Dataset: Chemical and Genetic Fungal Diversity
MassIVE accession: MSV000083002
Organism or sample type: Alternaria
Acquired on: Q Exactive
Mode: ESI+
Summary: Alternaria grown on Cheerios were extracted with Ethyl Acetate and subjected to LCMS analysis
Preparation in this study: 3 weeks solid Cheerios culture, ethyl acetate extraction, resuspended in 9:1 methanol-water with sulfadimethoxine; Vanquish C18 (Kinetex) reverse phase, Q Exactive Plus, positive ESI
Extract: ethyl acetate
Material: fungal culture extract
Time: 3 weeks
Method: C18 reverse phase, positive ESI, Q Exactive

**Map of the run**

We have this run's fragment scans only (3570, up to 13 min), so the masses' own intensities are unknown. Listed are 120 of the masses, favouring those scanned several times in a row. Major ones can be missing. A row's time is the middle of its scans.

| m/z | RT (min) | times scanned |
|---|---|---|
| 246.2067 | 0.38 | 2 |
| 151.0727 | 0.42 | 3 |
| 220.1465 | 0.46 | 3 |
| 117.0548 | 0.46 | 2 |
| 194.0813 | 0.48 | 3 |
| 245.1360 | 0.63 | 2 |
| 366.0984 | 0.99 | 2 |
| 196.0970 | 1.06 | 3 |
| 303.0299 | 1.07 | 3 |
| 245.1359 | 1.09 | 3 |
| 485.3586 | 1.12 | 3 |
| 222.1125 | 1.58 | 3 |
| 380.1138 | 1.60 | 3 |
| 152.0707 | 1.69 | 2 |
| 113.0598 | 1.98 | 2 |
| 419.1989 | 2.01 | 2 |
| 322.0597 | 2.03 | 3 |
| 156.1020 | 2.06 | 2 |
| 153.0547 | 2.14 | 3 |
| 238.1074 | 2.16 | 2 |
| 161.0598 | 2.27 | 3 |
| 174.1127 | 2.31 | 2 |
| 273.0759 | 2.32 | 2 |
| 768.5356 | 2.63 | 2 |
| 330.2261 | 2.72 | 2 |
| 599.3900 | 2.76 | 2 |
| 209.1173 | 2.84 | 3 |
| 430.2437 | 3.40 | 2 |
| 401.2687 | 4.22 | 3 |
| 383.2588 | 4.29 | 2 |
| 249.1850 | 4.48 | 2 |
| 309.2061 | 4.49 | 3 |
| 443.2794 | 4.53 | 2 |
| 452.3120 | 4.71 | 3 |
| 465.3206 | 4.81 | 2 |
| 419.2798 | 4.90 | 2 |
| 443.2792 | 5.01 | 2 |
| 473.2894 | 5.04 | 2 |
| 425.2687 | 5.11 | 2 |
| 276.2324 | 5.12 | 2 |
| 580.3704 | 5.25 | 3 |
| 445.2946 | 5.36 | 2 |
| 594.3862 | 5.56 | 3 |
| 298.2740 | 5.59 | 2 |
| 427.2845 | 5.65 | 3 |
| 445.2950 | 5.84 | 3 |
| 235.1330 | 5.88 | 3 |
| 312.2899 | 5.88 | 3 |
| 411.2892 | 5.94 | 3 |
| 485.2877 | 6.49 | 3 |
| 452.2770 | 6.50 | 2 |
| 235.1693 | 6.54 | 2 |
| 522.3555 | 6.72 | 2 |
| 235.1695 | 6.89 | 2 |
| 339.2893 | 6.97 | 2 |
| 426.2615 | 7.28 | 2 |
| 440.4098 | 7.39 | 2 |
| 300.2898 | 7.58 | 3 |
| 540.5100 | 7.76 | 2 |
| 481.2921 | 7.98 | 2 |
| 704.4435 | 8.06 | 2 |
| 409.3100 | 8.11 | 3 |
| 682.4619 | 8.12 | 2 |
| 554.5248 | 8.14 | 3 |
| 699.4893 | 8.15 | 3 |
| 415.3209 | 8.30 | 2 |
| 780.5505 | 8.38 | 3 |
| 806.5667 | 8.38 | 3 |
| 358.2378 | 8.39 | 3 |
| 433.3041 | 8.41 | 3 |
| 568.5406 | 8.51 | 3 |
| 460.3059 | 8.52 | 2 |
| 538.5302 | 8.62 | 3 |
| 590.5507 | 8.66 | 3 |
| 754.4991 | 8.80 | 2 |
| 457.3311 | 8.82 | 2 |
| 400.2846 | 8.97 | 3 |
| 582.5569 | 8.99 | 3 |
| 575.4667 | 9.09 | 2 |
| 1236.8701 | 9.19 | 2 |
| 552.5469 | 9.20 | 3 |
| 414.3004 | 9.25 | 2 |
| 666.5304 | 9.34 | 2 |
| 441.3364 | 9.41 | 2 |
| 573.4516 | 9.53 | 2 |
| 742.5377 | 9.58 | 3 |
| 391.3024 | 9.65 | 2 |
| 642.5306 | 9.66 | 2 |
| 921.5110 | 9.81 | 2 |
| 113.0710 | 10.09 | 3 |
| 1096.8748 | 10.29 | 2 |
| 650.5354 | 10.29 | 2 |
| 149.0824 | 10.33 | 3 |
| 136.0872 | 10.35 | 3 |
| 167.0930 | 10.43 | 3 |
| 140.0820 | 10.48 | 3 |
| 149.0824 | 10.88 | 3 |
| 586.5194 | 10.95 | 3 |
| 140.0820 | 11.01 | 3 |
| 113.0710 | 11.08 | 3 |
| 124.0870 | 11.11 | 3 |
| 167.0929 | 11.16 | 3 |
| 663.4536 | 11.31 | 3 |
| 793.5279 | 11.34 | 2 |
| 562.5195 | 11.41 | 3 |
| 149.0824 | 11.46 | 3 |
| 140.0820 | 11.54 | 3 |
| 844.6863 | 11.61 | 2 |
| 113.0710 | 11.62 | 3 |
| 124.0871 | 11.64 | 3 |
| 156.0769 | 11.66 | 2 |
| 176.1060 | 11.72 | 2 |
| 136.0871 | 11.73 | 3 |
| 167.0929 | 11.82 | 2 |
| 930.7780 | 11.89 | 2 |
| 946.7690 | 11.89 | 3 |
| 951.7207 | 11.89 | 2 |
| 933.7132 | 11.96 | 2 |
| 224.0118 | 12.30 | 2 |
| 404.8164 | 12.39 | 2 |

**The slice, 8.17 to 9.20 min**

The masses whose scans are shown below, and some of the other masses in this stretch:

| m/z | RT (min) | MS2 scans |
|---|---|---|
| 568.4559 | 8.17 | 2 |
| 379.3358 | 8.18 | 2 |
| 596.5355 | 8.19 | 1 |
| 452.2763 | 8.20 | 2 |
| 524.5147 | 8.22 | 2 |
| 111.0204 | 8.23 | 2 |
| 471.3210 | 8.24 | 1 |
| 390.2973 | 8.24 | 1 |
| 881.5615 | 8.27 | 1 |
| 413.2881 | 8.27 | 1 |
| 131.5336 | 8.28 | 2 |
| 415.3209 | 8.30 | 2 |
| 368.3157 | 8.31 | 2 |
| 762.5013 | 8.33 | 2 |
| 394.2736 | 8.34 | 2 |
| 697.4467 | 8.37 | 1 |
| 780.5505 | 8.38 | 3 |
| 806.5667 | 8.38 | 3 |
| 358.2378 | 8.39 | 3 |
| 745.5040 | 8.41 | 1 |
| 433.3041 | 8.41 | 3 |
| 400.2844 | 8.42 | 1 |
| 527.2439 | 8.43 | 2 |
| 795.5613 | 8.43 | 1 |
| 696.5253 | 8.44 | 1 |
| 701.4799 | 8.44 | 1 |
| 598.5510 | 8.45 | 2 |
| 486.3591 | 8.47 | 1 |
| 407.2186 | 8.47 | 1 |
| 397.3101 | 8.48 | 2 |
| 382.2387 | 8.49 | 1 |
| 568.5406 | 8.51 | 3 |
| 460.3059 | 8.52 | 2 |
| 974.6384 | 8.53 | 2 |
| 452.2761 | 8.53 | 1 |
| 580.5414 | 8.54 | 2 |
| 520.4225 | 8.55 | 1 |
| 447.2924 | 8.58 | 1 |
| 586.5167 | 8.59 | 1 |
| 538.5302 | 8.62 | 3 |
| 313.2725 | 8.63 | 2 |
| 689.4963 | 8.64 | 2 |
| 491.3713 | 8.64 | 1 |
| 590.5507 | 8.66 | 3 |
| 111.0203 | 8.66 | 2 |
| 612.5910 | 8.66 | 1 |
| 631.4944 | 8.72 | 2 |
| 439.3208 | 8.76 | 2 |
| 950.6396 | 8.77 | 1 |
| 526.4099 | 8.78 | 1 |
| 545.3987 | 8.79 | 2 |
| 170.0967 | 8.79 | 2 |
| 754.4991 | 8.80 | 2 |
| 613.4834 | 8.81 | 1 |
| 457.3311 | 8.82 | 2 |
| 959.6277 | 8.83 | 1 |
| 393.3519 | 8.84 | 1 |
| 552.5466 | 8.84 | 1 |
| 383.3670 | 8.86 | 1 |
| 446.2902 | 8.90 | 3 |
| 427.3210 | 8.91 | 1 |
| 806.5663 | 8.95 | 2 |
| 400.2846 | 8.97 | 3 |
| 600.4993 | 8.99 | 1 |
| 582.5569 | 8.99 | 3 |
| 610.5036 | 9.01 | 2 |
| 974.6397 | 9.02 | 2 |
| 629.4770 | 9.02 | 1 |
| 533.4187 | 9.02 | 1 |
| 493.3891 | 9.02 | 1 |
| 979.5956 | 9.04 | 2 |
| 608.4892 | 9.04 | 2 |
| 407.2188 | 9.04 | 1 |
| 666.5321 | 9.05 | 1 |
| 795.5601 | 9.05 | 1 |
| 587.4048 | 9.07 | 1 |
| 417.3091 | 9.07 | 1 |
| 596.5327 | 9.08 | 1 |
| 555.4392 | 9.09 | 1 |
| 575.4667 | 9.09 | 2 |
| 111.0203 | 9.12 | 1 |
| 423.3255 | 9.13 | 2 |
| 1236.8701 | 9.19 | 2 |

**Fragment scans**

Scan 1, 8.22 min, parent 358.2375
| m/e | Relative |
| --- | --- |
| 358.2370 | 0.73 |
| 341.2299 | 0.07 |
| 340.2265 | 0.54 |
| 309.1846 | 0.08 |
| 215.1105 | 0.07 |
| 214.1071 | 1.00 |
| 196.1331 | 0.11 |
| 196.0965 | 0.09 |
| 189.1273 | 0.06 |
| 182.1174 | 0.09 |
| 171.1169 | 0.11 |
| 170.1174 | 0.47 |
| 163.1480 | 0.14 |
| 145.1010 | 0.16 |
Losses from the precursor: H2O to 340.2265. Small ions: 171.1169 C13H15+, 170.1174 C9H16NO2+, 163.1480 C12H19+, 145.1010 C11H13+. No formula scored well. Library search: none.

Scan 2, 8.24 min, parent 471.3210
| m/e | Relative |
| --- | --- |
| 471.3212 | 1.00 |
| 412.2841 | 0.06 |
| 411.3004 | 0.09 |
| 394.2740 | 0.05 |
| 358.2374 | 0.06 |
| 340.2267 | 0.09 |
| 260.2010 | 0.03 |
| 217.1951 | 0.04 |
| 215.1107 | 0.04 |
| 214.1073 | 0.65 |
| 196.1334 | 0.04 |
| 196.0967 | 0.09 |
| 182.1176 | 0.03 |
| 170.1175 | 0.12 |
Losses from the precursor: C2H4O2 to 411.3004. Best ion formula, uncertain: C28H43N2O4+. Another ion of the same compound would help confirm this.

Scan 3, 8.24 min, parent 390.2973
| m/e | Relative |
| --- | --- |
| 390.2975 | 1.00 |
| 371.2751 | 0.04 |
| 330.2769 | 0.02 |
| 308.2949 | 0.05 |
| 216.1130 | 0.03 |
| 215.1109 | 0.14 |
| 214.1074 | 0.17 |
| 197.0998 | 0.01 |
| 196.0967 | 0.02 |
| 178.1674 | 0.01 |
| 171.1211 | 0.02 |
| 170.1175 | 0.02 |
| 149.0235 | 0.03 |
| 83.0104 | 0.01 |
Losses from the precursor: C2H4O2 to 330.2769. Ion formula C22H41NNaO3+; adduct and structure open. Another ion of the same compound would help confirm this.

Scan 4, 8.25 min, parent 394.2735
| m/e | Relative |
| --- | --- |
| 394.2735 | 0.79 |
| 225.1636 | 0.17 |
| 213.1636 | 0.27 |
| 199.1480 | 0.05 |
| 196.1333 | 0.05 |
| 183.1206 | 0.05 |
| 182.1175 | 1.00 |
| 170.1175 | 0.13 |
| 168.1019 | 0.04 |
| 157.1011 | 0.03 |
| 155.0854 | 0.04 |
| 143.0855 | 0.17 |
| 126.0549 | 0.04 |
Fragment formulas: 225.1636 C17H21+, 213.1636 C16H21+, 182.1175 C10H16NO2+, 143.0855 C11H11+. Best ion formula, uncertain: C26H36NO2+.

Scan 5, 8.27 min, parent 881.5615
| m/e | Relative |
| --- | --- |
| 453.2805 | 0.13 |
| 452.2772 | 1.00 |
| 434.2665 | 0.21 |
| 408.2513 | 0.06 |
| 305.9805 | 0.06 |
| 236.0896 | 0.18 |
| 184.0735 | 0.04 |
[2M+Na]+ of C26H39NO4; a weak lead is Antibiotic PF 1052, CCC(C)C1C(=O)C(=C(O)C2C3C(C)CC(C)CC3C=CC2C2(C)OC2C)C(=O)N1C or something close to it. Another ion of the same compound would help confirm this.

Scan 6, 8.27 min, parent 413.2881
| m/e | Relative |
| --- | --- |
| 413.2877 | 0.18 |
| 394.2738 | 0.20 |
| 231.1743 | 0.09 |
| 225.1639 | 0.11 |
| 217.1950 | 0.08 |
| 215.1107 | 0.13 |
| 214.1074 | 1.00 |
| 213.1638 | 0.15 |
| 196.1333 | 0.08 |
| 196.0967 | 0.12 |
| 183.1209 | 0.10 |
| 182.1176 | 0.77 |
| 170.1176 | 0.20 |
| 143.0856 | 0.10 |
Small ions: 170.1176 C9H16NO2+, 143.0856 C11H11+. No formula scored well. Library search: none.

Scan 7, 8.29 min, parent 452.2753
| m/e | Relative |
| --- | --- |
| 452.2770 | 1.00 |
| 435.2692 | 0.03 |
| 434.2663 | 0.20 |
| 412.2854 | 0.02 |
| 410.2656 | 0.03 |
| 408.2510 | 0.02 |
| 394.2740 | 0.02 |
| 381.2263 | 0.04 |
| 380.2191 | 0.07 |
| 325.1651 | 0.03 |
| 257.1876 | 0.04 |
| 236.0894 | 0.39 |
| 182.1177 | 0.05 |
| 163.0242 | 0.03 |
Comes out with scan 5, and together they fit one molecule, C26H39NO4, as [2M+Na]+ there and [M+Na]+ here. [M+Na]+ of C26H39NO4; probably Antibiotic PF 1052, CCC(C)C1C(=O)C(=C(O)C2C3C(C)CC(C)CC3C=CC2C2(C)OC2C)C(=O)N1C or a near isomer. Class: Pyrrolidines.
Structure candidates for C26H39NO4 [M+Na]+, most likely first:
  Antibiotic PF 1052, CCC(C)C1C(=O)C(=C(O)C2C3C(C)CC(C)CC3C=CC2C2(C)OC2C)C(=O)N1C: 0.34
  C=C(C(C)O)C1C=CC2CC(C)CC(C)C2C1C(O)=C1C(=O)C(C(C)CC)N(C)C1=O: 0.04
  Trichobotrysin A, CCC(C)C1C(=O)C(=C(O)C2C3C(C)CCCC3C=C(C)C2C2(C)OC2C)C(=O)N1C: 0.04
  other: 0.58

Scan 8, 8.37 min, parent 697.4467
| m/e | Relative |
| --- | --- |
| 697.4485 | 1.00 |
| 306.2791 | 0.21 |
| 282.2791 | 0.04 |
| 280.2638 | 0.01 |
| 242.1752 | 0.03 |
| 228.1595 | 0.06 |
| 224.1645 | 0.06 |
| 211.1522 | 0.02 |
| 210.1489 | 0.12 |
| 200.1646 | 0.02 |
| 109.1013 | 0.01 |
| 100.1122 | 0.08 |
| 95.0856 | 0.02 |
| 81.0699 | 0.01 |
Small ions: 109.1013 C8H13+, 100.1122 C6H14N+, 95.0856 C7H11+, 81.0699 C6H9+. No formula scored well. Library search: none.

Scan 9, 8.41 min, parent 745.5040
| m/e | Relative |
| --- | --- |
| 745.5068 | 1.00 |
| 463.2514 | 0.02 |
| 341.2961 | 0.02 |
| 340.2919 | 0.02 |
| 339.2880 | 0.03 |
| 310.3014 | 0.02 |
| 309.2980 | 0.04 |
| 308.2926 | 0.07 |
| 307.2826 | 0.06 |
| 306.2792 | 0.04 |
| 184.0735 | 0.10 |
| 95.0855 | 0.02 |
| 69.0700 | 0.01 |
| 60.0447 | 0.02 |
Small ions: 95.0855 C7H11+, 69.0700 C5H9+, 60.0447 C2H6NO+. No formula scored well. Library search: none.

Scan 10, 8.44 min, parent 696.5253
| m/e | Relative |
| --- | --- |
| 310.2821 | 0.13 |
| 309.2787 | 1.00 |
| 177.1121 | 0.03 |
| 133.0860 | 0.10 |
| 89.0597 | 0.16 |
[M+NH4]+ of C36H70O11; a weak lead is CCCCCCCCC=CCCCCCCCC(=O)OCCOCCOCCOCCOCCOCCOCCOCCOCCO or something close to it. Class: Fatty Acyls.

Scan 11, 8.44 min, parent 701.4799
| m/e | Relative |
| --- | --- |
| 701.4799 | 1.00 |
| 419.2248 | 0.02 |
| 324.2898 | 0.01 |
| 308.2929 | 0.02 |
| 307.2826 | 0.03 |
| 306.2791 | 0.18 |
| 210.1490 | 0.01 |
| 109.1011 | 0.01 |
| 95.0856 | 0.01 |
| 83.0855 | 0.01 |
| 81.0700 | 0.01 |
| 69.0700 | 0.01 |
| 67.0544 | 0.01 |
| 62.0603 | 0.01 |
Appears at about the same time as scan 10, and the two masses fit one molecule, C36H70O11, as [M+NH4]+ there and [M+Na]+ here. That would make the ion C36H70NaO11+.

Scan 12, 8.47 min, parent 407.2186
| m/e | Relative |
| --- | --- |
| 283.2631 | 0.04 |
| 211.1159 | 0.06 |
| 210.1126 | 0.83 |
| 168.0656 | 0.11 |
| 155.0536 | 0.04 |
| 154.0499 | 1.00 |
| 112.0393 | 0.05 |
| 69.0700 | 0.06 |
Small ions: 168.0656 C8H10NO3+, 154.0499 C7H8NO3+, 69.0700 C5H9+. No formula scored well. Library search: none.

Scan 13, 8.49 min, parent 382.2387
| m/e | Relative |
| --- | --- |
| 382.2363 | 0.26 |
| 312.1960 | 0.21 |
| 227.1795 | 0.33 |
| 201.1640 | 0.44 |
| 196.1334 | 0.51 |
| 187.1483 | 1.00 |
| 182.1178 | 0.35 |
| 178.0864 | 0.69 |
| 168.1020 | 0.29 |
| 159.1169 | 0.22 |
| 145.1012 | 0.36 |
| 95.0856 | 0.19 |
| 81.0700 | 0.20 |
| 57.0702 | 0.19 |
Ion formula C24H32NO3+; adduct and structure open. A better scan would help confirm this.

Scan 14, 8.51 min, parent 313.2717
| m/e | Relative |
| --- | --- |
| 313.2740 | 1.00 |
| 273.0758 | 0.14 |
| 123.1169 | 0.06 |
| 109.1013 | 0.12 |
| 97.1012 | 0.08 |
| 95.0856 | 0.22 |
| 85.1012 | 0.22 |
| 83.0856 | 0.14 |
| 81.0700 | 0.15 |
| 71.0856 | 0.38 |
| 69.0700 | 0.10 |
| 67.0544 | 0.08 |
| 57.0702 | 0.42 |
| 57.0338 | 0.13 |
Small ions: 95.0856 C7H11+, 85.1012 C6H13+, 81.0700 C6H9+, 71.0856 C5H11+, 57.0702 C4H9+. No formula scored well. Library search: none.

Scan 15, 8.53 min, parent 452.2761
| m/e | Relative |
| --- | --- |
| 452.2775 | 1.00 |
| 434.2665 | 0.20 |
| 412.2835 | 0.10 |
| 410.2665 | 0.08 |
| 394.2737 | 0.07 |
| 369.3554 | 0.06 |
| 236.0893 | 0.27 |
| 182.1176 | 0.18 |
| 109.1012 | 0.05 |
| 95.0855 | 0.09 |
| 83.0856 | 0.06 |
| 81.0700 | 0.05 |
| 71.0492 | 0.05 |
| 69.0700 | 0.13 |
Losses from the precursor: H2O to 434.2665, C2H2O to 410.2665. [M+Na]+ of C26H39NO4; best candidate, uncertain: CCC(C)c1c(O)c(C(=O)C2C3C(C)CC(C)CC3C=CC2C2(C)OC2C)c(O)n1C. Another ion of the same compound would help confirm this.

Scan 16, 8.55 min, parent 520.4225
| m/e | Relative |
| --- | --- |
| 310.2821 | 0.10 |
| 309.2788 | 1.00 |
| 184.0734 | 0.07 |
Likely formula C28H54O7 ([M+NH4]+, ion C28H58NO7+). Some main peaks are unassigned, so the spectrum may be mixed.

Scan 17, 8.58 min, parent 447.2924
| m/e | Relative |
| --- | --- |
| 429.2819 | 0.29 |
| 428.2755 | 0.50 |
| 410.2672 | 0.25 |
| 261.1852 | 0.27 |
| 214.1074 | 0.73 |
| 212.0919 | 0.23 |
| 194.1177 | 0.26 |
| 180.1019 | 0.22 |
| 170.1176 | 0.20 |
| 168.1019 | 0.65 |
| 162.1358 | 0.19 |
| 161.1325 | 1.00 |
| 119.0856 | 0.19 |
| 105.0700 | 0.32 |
Losses from the precursor: H2O to 429.2819. Small ions: 170.1176 C9H16NO2+, 161.1325 C12H17+, 119.0856 C9H11+, 105.0700 C8H9+. No formula scored well. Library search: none.

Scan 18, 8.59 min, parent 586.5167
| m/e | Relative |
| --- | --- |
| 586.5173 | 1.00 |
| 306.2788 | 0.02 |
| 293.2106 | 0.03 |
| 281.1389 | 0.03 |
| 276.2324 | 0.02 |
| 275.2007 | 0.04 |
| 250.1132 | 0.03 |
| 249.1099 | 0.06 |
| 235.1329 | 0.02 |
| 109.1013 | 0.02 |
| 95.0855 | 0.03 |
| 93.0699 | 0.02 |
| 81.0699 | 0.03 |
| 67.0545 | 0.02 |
Likely formula C36H69NO3 ([M+Na]+, ion C36H69NNaO3+). Class: Fatty Acyls. Another ion of the same compound would help confirm this.

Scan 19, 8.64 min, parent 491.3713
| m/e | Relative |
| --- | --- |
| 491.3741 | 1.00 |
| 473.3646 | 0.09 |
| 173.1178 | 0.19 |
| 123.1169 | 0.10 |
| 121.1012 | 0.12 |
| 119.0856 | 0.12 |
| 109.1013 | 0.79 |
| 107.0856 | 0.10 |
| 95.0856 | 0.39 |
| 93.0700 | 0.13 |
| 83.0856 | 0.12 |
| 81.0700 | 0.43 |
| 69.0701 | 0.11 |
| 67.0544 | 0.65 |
Small ions: 173.1178 C9H17O3+, 109.1013 C8H13+, 95.0856 C7H11+, 81.0700 C6H9+, 67.0544 C5H7+. No formula scored well. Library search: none.

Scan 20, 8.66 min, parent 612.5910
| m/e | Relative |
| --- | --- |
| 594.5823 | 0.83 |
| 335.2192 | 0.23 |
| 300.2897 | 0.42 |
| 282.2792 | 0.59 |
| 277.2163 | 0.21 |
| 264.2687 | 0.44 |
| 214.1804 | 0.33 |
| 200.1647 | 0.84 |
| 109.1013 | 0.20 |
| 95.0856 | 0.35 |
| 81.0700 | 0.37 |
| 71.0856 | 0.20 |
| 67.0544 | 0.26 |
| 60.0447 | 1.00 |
A weak lead: Cer 38:0;O3, C38H77NO4, [M+H]+.

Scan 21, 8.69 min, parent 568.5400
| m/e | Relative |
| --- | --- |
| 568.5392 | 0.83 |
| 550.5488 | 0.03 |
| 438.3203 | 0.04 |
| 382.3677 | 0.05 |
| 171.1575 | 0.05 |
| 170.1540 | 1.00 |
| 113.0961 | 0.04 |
Small ions: 170.1540 C10H20NO+. Tentative formulas, best first: C34H70N3O3+ 0.32. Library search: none.

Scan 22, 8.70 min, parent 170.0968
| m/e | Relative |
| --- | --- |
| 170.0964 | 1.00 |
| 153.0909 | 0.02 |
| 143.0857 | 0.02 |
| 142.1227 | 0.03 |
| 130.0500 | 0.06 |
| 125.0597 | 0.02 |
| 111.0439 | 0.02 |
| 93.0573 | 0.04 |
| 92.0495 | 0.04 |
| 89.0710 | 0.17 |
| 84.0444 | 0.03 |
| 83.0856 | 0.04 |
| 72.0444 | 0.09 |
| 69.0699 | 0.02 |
Losses from the precursor: HCN to 143.0857, C6H6 to 92.0495. Peaks explained: 143.0857 C11H11+, 92.0495 C6H6N+. Ion formula C12H12N+; adduct and structure open.

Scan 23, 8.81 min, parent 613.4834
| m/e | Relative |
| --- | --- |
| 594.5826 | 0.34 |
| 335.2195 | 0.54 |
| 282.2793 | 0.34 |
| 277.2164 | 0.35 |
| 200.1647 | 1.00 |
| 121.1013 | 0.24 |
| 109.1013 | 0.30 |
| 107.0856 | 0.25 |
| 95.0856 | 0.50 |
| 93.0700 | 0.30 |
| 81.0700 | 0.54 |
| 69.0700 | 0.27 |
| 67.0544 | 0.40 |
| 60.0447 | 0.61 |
Assigned product ions: 277.2164 C18H29O2+, 95.0856 C7H11+, 81.0700 C6H9+, 67.0544 C5H7+. Ion formula C39H65O5+; adduct and structure open.

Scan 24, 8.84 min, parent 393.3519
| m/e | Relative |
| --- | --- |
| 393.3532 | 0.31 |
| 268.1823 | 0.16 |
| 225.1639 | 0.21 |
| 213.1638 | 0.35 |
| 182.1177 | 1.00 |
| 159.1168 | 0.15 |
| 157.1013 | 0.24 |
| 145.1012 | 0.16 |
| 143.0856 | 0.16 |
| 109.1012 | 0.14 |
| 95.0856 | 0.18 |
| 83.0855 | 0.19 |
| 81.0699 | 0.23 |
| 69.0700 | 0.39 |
Best ion formula, uncertain: C29H45+.

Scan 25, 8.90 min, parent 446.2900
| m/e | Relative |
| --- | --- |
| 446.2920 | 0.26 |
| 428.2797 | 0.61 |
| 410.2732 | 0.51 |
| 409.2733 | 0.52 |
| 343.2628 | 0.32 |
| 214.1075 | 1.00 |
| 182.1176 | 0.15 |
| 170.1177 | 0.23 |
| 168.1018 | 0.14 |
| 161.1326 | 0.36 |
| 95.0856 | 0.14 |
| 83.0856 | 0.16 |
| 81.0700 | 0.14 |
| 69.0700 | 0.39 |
Losses from the precursor: H2O to 428.2797. Likely formula C26H39NO5 ([M+H]+, ion C26H40NO5+).

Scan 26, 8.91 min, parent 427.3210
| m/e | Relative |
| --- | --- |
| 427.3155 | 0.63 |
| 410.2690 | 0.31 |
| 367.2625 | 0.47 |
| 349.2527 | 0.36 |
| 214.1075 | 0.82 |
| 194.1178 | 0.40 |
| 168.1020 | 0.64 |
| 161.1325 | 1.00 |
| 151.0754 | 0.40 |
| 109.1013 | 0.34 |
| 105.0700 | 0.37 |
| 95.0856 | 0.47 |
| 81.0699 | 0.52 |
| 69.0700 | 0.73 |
Small ions: 161.1325 C12H17+, 105.0700 C8H9+, 95.0856 C7H11+, 81.0699 C6H9+, 69.0700 C5H9+. No formula scored well. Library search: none.

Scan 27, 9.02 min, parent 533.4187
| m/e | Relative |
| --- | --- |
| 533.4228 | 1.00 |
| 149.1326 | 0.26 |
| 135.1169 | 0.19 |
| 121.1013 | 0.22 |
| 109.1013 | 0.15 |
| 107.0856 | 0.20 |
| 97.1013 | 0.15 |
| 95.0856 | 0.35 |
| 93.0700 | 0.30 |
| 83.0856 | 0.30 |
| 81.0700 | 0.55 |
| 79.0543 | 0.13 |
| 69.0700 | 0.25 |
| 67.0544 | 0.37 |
Peaks explained: 149.1326 C11H17+, 95.0856 C7H11+, 93.0700 C7H9+, 83.0856 C6H11+, 81.0700 C6H9+, 67.0544 C5H7+. Best ion formula, uncertain: C33H57O5+.

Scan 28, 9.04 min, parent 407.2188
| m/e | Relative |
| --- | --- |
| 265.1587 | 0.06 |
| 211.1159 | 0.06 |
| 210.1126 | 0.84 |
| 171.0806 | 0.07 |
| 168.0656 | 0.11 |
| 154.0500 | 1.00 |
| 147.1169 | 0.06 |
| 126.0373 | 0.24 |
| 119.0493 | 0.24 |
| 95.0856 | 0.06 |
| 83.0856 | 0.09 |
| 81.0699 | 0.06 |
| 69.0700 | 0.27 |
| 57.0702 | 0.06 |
Small ions: 168.0656 C8H10NO3+, 154.0500 C7H8NO3+, 83.0856 C6H11+, 81.0699 C6H9+, 69.0700 C5H9+. No formula scored well. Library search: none.

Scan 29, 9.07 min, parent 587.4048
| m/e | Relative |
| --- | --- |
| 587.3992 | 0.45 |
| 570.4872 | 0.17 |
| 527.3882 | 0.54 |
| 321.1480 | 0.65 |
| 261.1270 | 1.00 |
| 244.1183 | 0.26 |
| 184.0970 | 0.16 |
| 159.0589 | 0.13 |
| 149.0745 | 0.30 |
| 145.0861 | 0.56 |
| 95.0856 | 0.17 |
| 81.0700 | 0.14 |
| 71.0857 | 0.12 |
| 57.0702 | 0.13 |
Small ions: 145.0861 C7H13O3+, 95.0856 C7H11+, 81.0700 C6H9+, 71.0857 C5H11+, 57.0702 C4H9+. No formula scored well. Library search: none.

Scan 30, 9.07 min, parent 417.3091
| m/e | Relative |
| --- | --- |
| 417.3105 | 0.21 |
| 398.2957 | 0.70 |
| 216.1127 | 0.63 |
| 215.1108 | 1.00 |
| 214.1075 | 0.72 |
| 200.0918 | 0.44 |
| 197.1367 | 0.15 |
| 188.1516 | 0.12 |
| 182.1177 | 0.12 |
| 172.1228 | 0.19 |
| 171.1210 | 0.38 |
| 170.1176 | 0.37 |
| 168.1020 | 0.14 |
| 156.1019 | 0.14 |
Small ions: 170.1176 C9H16NO2+, 156.1019 C8H14NO2+. No formula scored well. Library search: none.

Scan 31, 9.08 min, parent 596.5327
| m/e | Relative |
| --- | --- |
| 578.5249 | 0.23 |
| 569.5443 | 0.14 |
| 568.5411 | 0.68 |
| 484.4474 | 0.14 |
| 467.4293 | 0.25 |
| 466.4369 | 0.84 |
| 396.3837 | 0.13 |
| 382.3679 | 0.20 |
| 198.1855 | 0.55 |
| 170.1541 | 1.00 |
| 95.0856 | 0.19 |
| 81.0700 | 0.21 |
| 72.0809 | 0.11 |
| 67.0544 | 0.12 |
Small ions: 170.1541 C10H20NO+, 95.0856 C7H11+, 81.0700 C6H9+, 72.0809 C4H10N+, 67.0544 C5H7+. No formula scored well. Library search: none.

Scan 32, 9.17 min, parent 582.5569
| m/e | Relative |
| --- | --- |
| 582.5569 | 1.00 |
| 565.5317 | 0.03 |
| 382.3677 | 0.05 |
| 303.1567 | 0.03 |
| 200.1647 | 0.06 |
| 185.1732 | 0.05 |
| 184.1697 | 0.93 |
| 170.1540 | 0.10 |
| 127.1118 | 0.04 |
Best ion formula, uncertain: C35H72N3O3+. A better scan would help confirm this.

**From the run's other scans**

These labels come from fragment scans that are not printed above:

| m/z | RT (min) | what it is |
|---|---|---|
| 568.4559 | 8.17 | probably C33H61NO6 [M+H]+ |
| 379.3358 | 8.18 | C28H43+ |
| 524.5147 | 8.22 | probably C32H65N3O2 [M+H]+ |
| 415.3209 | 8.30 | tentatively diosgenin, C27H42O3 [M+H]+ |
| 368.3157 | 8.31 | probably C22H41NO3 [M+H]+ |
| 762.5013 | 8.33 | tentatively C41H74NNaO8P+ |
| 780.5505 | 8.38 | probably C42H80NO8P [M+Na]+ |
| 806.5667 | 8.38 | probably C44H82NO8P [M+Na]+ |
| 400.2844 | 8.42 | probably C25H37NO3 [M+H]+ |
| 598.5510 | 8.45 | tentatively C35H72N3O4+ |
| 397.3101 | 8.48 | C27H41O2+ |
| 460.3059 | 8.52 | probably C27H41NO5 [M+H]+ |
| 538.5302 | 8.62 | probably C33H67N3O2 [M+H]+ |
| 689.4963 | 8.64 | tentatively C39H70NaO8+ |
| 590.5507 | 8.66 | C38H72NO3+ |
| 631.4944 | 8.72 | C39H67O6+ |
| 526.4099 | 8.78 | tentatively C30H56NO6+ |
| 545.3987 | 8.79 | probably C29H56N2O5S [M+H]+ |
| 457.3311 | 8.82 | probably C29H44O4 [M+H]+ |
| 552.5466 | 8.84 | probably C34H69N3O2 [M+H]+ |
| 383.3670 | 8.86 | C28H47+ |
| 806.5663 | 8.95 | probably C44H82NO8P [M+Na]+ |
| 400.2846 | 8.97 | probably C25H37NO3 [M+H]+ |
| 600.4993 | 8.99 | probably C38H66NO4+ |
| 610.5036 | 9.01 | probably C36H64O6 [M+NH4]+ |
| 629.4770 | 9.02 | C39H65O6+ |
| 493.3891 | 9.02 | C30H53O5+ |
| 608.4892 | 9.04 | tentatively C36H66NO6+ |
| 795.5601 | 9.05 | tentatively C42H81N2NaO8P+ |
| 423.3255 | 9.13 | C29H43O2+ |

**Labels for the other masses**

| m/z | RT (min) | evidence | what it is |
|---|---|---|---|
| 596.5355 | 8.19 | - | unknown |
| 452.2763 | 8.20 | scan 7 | likely Antibiotic PF 1052 or an isomer, C26H39NO4 [M+Na]+ |
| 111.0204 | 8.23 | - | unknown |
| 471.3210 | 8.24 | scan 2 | tentatively C28H43N2O4+ |
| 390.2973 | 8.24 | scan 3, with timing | probably [M+Na]+ of the molecule that gives 368.3157 (C22H41NO3) |
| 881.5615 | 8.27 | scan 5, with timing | probably [2M+Na]+ of the molecule that gives 452.2763 (likely Antibiotic PF 1052 or an isomer) |
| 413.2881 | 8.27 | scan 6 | unknown |
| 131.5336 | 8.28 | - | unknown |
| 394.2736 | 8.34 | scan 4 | tentatively C26H36NO2+ |
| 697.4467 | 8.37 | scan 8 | unknown |
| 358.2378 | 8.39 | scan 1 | unknown |
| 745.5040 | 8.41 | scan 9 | unknown |
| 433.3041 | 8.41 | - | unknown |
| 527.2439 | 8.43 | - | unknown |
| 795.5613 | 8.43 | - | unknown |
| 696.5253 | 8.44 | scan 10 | tentatively CCCCCCCCC=CCCCCCCCC(=O)OCCOCCOCCOCCOCCOCCOCCOCCOCCO or an isomer, C36H70O11 [M+NH4]+, usually a lab contaminant |
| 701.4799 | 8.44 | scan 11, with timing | probably [M+Na]+ of the molecule that gives 696.5253 (C36H70O11), usually a lab contaminant |
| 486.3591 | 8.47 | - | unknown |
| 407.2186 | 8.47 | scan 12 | unknown |
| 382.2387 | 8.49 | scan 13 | probably C24H32NO3+ |
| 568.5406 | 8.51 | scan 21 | unknown |
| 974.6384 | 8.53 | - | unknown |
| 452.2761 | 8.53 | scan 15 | tentatively CCC(C)c1c(O)c(C(=O)C2C3C(C)CC(C)CC3C=CC2C2(C)OC2C)c(O)n1C, C26H39NO4 [M+Na]+ |
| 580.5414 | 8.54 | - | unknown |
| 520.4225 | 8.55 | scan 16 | probably C28H54O7 [M+NH4]+ (the spectrum may be mixed) |
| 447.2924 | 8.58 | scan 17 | unknown |
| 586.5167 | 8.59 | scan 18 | probably C36H69NO3 [M+Na]+ |
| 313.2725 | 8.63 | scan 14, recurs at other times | unknown (perhaps background, or a peak's tail) |
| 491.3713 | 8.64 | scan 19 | unknown |
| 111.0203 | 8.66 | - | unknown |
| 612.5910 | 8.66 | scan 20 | tentatively Cer 38:0;O3, C38H77NO4 [M+H]+ |
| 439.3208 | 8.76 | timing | probably [M+H-H2O]+ of the molecule that gives 457.3311 (C29H44O4) |
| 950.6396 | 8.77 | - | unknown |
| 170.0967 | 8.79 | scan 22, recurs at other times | probably C12H12N+ (perhaps background, or a peak's tail) |
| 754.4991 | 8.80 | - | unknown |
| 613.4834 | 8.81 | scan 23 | C39H65O5+ |
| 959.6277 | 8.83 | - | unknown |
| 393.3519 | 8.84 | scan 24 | tentatively C29H45+ |
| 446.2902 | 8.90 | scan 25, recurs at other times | probably C26H39NO5 [M+H]+ (perhaps background, or a peak's tail) |
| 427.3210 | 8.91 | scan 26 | unknown |
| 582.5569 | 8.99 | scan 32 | tentatively C35H72N3O3+ |
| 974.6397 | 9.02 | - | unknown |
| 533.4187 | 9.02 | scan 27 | tentatively C33H57O5+ |
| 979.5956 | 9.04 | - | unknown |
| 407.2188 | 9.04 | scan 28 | unknown |
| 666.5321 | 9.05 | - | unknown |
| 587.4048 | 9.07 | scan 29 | unknown |
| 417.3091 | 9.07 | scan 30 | unknown |
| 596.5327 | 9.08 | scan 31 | unknown |
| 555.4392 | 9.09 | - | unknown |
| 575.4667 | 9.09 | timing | probably [M+H-H2O]+ of the molecule that gives 610.5036 (C36H64O6) |
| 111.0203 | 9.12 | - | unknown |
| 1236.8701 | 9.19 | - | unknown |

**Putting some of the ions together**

- At 8.20 min, 2 masses probably come from one molecule, likely Antibiotic PF 1052 or an isomer (C26H39NO4): 452.2763 [M+Na]+ and 881.5615 [2M+Na]+.
- At 8.31 min, 2 masses probably come from one molecule, C22H41NO3: 368.3157 [M+H]+ and 390.2973 [M+Na]+.
- At 8.44 min, 2 masses probably come from one molecule, tentatively CCCCCCCCC=CCCCCCCCC(=O)OCCOCCOCCOCCOCCOCCOCCOCCOCCO or an isomer (C36H70O11), usually a lab contaminant: 696.5253 [M+NH4]+ and 701.4799 [M+Na]+.
- At 8.82 min, 2 masses probably come from one molecule, C29H44O4: 457.3311 [M+H]+ and 439.3208 [M+H-H2O]+.
- At 9.01 min, 2 masses probably come from one molecule, C36H64O6: 610.5036 [M+NH4]+ and 575.4667 [M+H-H2O]+.